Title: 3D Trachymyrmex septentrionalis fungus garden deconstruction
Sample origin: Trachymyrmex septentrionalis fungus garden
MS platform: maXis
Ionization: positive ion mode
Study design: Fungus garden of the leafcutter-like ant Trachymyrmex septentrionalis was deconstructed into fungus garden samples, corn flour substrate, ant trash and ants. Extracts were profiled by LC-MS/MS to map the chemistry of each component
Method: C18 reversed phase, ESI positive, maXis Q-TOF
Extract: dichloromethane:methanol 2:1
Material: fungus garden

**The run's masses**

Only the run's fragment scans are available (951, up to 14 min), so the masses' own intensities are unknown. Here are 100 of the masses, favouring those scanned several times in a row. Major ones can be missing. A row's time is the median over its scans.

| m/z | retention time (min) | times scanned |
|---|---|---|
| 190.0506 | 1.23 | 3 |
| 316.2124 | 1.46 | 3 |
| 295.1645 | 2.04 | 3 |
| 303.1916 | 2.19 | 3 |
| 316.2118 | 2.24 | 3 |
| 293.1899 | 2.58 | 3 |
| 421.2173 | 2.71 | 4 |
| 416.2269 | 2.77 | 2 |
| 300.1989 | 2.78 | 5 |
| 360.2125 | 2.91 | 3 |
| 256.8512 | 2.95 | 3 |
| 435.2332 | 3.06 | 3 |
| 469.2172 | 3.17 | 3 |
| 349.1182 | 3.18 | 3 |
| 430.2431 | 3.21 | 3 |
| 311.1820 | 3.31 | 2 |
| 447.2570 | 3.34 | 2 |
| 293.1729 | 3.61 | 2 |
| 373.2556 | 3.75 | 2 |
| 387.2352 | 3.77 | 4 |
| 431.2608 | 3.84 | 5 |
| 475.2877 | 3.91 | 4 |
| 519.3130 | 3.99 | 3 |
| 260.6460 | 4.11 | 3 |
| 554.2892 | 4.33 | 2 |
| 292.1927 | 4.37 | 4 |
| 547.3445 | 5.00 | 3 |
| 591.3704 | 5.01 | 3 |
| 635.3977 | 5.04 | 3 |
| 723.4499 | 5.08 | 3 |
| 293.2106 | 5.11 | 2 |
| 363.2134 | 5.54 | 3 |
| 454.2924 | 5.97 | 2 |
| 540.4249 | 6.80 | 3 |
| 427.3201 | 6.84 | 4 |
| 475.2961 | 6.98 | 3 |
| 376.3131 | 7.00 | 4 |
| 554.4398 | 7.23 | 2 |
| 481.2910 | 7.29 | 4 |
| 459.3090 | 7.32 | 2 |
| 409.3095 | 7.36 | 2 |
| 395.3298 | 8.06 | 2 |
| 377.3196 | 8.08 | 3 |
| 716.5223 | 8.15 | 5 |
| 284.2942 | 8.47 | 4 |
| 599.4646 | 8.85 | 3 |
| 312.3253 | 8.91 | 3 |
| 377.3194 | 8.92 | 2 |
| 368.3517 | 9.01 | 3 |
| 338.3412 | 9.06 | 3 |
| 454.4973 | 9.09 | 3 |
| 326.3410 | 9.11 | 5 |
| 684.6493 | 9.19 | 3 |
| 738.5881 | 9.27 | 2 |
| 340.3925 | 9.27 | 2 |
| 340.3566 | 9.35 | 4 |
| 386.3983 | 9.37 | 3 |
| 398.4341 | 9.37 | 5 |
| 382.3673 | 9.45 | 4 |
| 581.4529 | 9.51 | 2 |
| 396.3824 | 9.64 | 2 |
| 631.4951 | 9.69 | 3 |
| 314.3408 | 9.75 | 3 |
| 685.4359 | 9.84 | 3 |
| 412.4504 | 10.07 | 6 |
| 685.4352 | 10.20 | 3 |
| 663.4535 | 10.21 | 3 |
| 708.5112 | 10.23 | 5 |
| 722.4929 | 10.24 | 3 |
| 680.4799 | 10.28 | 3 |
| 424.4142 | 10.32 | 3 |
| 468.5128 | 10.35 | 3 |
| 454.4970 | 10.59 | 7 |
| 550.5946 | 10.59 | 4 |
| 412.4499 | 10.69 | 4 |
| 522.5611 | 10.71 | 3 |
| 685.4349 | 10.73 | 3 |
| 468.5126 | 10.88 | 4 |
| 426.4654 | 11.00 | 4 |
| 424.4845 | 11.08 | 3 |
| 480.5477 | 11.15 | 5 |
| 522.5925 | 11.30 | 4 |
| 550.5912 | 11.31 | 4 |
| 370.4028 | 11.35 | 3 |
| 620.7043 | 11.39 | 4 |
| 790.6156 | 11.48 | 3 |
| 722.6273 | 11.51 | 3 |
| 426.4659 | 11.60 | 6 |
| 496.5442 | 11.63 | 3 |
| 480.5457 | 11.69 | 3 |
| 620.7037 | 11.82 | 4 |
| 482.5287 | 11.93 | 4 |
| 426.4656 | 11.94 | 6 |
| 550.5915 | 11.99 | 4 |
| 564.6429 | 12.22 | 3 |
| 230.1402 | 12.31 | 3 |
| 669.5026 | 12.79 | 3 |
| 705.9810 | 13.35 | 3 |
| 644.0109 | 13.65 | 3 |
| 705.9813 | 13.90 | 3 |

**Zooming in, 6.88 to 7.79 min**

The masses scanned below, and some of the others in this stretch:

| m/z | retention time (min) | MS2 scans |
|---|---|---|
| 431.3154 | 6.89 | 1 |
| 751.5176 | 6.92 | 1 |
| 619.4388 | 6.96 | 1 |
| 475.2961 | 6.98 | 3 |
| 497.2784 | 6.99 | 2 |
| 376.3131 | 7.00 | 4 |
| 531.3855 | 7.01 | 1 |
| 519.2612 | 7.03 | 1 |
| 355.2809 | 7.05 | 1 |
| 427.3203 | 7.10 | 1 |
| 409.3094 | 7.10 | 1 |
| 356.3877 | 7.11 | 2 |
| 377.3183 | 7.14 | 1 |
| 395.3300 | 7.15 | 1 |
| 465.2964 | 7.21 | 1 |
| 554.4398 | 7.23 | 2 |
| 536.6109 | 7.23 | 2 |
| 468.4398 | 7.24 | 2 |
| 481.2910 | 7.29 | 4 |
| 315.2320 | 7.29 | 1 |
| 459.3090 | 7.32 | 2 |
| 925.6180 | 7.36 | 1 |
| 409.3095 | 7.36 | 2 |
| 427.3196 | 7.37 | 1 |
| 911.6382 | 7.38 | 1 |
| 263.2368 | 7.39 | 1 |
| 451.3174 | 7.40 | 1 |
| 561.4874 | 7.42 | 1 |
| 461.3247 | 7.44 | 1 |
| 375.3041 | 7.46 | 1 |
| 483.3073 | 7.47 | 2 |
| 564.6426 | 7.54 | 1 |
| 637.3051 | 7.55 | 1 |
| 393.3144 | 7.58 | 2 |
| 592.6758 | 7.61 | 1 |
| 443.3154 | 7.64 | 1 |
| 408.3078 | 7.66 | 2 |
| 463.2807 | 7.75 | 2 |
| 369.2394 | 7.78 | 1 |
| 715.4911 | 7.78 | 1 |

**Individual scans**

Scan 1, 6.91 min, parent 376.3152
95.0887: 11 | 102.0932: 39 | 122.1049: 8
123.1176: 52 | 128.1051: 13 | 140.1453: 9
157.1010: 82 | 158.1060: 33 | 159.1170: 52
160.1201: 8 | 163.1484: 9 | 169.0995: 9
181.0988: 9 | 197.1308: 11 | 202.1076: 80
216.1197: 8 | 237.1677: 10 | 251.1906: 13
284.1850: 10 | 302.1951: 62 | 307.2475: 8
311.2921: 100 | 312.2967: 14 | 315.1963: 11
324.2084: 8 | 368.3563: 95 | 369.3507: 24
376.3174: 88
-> Low-mass fragments fit 163.1484 C12H19+, 159.1170 C12H15+, 123.1176 C9H15+. No confident formula. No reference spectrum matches.

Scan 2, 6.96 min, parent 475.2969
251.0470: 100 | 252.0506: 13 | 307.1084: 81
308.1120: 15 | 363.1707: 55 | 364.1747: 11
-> Ion C28H44O4P+, likely [M+H]+ of C28H43O4P; structure open. Class: Organic phosphoric acids and derivatives.
Peak assignments:
  251.0470 = C12H12O4P+
  307.1084 = C16H20O4P+ loss of C12H24

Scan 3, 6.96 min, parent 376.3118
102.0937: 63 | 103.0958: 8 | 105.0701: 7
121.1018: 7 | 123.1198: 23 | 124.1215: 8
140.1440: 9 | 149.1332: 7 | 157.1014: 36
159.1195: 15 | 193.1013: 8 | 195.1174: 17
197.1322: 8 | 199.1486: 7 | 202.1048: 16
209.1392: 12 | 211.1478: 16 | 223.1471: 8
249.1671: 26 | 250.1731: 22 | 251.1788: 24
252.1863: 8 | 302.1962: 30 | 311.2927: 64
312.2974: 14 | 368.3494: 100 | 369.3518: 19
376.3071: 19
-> Low-mass fragments fit 157.1014 C12H13+, 149.1332 C11H17+, 140.1440 C9H18N+, 121.1018 C9H13+, 105.0701 C8H9+. No confident formula. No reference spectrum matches.

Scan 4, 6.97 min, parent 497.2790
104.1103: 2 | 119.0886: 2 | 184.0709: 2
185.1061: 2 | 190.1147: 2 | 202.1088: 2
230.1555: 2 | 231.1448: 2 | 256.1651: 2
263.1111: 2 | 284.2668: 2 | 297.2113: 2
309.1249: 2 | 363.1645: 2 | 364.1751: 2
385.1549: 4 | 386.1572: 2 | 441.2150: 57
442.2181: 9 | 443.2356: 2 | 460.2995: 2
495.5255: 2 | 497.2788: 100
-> Comes out with scan 2, and together they fit one molecule, C28H43O4P, as [M+H]+ there and [M+Na]+ here. From this scan alone: Tentative composition C24H41N4O5S+. This scan alone may not settle the call.

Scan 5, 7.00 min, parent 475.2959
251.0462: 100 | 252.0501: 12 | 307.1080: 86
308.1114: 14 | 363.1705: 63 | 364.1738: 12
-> Tentative composition C28H44O4P+. This spectrum alone may not be enough to confirm it.

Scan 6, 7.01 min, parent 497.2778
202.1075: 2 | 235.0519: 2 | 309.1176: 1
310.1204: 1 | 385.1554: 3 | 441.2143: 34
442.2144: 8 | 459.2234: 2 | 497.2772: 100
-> Appears at about the same time as scan 2, and the two masses fit one molecule, C28H43O4P, as [M+H]+ there and [M+Na]+ here. Going by this scan only: Tentative composition C24H41N4O5S+. This scan alone may not settle the call.

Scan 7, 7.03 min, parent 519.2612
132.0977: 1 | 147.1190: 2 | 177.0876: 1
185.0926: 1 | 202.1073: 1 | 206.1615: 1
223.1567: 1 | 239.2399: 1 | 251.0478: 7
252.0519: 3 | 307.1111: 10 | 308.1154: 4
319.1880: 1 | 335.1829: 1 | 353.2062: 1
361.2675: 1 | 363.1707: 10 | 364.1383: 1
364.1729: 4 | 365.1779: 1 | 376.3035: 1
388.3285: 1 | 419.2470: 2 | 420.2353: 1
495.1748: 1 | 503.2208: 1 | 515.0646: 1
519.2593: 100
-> Elutes with scan 2, and together they fit one molecule, C28H43O4P, as [M+H]+ there and [M+2Na-H]+ here. Without that clue: Tentative composition C24H40N4NaO5S+. This ion alone may not settle the call.
Peak assignments:
  177.0876 = C6H13N2O4+
  185.0926 = C8H13N2O3+
  202.1073 = C9H16NO4+
  223.1567 = C11H19N4O+
  319.1880 = C17H28NaO4+
  519.2593 = C24H40N4NaO5S+ (precursor)

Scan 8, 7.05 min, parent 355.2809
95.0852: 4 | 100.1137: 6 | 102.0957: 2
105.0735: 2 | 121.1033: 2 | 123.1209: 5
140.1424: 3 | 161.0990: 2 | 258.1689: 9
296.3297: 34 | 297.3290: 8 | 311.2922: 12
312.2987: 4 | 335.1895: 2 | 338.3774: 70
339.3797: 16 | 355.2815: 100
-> Losses from the precursor: CO2 to 311.2922. Low-mass fragments fit 95.0852 C7H11+. No confident formula. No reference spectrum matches.

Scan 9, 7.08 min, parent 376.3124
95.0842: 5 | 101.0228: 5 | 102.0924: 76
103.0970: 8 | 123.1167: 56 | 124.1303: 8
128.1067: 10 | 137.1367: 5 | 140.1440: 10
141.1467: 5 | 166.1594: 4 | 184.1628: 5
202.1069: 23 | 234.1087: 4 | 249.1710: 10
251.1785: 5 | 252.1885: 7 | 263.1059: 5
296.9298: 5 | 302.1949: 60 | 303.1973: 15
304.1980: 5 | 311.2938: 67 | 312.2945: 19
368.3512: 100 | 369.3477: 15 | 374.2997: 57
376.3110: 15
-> Low-mass fragments fit 140.1440 C9H18N+, 123.1167 C9H15+, 102.0924 C5H12NO+. No confident formula. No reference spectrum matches.

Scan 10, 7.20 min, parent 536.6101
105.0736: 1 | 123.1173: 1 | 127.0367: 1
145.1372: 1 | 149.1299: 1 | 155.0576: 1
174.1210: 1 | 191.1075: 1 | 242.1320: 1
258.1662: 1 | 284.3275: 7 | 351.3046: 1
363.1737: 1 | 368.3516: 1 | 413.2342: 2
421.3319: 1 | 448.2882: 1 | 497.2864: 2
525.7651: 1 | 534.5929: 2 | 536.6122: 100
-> Tentative composition C37H78N+. This scan alone may not settle the call.

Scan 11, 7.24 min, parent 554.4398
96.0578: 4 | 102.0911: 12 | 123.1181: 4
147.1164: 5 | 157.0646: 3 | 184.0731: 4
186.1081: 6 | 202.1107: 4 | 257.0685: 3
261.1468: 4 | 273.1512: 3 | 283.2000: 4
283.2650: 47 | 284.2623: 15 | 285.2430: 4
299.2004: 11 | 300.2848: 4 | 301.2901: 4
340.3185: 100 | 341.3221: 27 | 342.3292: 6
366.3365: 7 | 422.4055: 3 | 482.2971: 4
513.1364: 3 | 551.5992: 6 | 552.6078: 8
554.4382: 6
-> Composition C32H60NO6+; not identified further. This scan alone may not settle the call.

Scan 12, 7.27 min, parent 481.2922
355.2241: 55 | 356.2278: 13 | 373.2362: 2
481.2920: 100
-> Ion C28H42NaO5+, likely [M+Na]+ of C28H42O5; structure open.
Peak assignments:
  355.2241 = C21H32NaO3+ loss of C7H10O2
  481.2920 = C28H42NaO5+ (precursor)

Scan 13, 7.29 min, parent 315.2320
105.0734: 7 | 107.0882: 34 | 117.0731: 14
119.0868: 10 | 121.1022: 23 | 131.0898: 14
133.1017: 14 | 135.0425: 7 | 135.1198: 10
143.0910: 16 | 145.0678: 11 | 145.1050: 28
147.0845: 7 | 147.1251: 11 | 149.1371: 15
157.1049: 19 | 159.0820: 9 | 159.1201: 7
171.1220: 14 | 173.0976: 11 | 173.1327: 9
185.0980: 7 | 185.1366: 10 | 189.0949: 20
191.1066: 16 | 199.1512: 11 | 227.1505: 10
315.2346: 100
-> Tentative composition C21H31O2+. Some main peaks are unassigned, so the spectrum may be mixed.

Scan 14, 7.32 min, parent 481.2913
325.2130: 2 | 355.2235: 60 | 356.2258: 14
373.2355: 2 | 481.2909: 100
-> Ion C28H42NaO5+, likely [M+Na]+ of C28H42O5; structure open. This scan alone may not settle the call.
Peak assignments:
  355.2235 = C21H32NaO3+ loss of C7H10O2
  481.2909 = C28H42NaO5+ (precursor)
Ranked candidates for C28H42O5 [M+Na]+:
  Chaxine B, CC(C)C(C)C=CC(C)C1CCC2C(=CC(=O)OC3(C)CCC(O)CC3=O)C(=O)CCC21C (0.29)
  not listed (0.71)

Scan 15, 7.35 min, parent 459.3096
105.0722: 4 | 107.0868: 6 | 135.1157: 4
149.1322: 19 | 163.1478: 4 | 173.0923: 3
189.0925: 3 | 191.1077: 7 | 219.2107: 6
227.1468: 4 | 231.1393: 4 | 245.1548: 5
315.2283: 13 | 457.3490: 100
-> Elutes with scan 12, and together they fit one molecule, C28H42O5, as [M+Na]+ there and [M+H]+ here. That would make the ion C28H43O5+.

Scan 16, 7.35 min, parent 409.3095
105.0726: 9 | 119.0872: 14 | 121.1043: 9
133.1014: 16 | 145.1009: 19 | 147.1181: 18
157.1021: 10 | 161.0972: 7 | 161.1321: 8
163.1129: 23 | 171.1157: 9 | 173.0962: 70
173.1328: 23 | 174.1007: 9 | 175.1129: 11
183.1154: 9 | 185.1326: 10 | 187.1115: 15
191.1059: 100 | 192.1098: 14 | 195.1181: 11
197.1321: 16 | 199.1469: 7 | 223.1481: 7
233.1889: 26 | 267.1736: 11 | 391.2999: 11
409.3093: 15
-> Tentative composition C28H41O2+.
Peak assignments:
  133.1014 = C10H13+
  145.1009 = C11H13+
  147.1181 = C11H15+
  157.1021 = C12H13+
  161.0972 = C11H13O+
  161.1321 = C12H17+
  163.1129 = C11H15O+
  173.0962 = C12H13O+
  173.1328 = C13H17+
  175.1129 = C12H15O+
  185.1326 = C14H17+
  187.1115 = C13H15O+
  195.1181 = C15H15+
  197.1321 = C15H17+
  223.1481 = C17H19+ loss of C11H22O2
  267.1736 = C19H23O+ loss of C9H18O
  391.2999 = C28H39O+ loss of H2O
  409.3093 = C28H41O2+ (precursor)

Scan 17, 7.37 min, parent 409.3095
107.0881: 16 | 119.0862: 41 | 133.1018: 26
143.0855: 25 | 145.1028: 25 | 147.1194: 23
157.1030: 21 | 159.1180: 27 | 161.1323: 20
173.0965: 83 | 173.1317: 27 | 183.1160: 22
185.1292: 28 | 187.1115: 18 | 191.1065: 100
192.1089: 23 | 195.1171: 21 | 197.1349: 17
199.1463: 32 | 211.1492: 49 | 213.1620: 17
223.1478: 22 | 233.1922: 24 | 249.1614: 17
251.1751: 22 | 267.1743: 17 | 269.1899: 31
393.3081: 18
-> Tentative composition C28H41O2+. This scan alone may not settle the call.
Peak assignments:
  119.0862 = C9H11+
  133.1018 = C10H13+
  143.0855 = C11H11+
  159.1180 = C12H15+
  161.1323 = C12H17+
  173.0965 = C12H13O+
  187.1115 = C13H15O+
  191.1065 = C12H15O2+
  195.1171 = C15H15+
  211.1492 = C16H19+ loss of C12H22O2
  223.1478 = C17H19+ loss of C11H22O2
  233.1922 = C16H25O+ loss of C12H16O
  267.1743 = C19H23O+ loss of C9H18O
  269.1899 = C19H25O+ loss of C9H16O

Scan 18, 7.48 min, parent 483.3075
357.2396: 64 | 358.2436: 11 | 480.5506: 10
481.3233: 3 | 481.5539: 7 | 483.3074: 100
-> Ion C28H44NaO5+, likely [M+Na]+ of C28H44O5; structure open. Class: Prenol lipids.
Peak assignments:
  357.2396 = C21H34NaO3+ loss of C7H10O2
  483.3074 = C28H44NaO5+ (precursor)
Ranked candidates for C28H44O5 [M+Na]+:
  Chaxine D, CC(C)C(C)CCC(C)C1CCC2C(=CC(=O)OC3(C)CCC(O)CC3=O)C(=O)CCC21C (0.41)
  not listed (0.59)

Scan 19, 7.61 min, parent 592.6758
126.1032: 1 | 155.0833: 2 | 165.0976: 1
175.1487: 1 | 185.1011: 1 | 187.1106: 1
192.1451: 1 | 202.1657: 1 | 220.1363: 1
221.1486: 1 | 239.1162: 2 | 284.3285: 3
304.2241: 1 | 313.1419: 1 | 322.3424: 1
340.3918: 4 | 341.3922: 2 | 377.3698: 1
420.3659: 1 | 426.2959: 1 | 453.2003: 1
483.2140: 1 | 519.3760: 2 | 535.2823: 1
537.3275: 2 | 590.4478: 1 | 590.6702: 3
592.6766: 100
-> Tentative composition C41H86N+.

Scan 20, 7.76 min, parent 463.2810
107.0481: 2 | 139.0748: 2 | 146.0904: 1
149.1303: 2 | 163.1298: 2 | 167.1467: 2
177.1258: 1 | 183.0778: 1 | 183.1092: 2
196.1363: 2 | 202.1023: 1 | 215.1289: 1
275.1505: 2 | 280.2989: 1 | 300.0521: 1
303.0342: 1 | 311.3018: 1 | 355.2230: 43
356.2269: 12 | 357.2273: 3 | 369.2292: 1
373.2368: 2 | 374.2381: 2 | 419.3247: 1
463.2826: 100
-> Tentative composition C28H40NaO4+. This scan alone may not settle the call.

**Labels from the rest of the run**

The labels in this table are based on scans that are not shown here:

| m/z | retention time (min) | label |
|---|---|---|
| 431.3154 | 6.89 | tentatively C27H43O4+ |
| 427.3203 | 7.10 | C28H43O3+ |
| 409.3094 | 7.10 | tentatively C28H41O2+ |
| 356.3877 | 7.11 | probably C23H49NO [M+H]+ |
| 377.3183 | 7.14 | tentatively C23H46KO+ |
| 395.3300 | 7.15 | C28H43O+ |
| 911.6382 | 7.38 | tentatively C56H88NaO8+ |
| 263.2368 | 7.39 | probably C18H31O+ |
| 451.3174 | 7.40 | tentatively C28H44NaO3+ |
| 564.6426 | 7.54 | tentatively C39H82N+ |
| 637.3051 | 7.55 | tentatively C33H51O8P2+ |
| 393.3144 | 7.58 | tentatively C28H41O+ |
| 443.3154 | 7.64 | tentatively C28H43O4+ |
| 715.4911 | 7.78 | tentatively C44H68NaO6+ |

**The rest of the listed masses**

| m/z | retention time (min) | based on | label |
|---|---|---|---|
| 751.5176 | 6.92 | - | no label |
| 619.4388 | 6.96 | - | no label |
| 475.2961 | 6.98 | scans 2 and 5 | probably C28H43O4P [M+H]+ |
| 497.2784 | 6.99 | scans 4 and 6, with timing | tentatively C24H41N4O5S+, though it may just be [M+Na]+ of the molecule that gives 475.2961 (C28H43O4P) |
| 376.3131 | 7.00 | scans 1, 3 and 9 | no label |
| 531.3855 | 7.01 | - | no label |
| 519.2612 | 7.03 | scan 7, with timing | tentatively C24H40N4NaO5S+, though it may just be [M+2Na-H]+ of the molecule that gives 475.2961 (C28H43O4P) |
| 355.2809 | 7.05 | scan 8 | no label |
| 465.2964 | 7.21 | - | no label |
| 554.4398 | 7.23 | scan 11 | probably C32H60NO6+ |
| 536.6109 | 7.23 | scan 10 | tentatively C37H78N+ |
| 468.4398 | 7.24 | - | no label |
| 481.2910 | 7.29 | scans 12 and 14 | probably C28H42O5 [M+Na]+ |
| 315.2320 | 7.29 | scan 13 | tentatively C21H31O2+ (the spectrum may be mixed) |
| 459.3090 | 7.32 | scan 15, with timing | probably [M+H]+ of the molecule that gives 481.2910 (C28H42O5) |
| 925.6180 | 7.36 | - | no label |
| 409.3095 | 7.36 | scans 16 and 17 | tentatively C28H41O2+ |
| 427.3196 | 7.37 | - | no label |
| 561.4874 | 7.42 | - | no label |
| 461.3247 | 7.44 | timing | probably [M+H]+ of the molecule that gives 483.3073 (C28H44O5) |
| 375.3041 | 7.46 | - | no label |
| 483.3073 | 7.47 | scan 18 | probably C28H44O5 [M+Na]+ |
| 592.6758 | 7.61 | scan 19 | tentatively C41H86N+ |
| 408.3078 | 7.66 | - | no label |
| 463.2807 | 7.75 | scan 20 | tentatively C28H40NaO4+ |
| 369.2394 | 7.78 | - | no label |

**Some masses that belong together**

- At 7.29 min, 2 masses probably come from one molecule, C28H42O5: 481.2910 [M+Na]+ and 459.3090 [M+H]+.
- At 7.47 min, 2 masses probably come from one molecule, C28H44O5: 483.3073 [M+Na]+ and 461.3247 [M+H]+.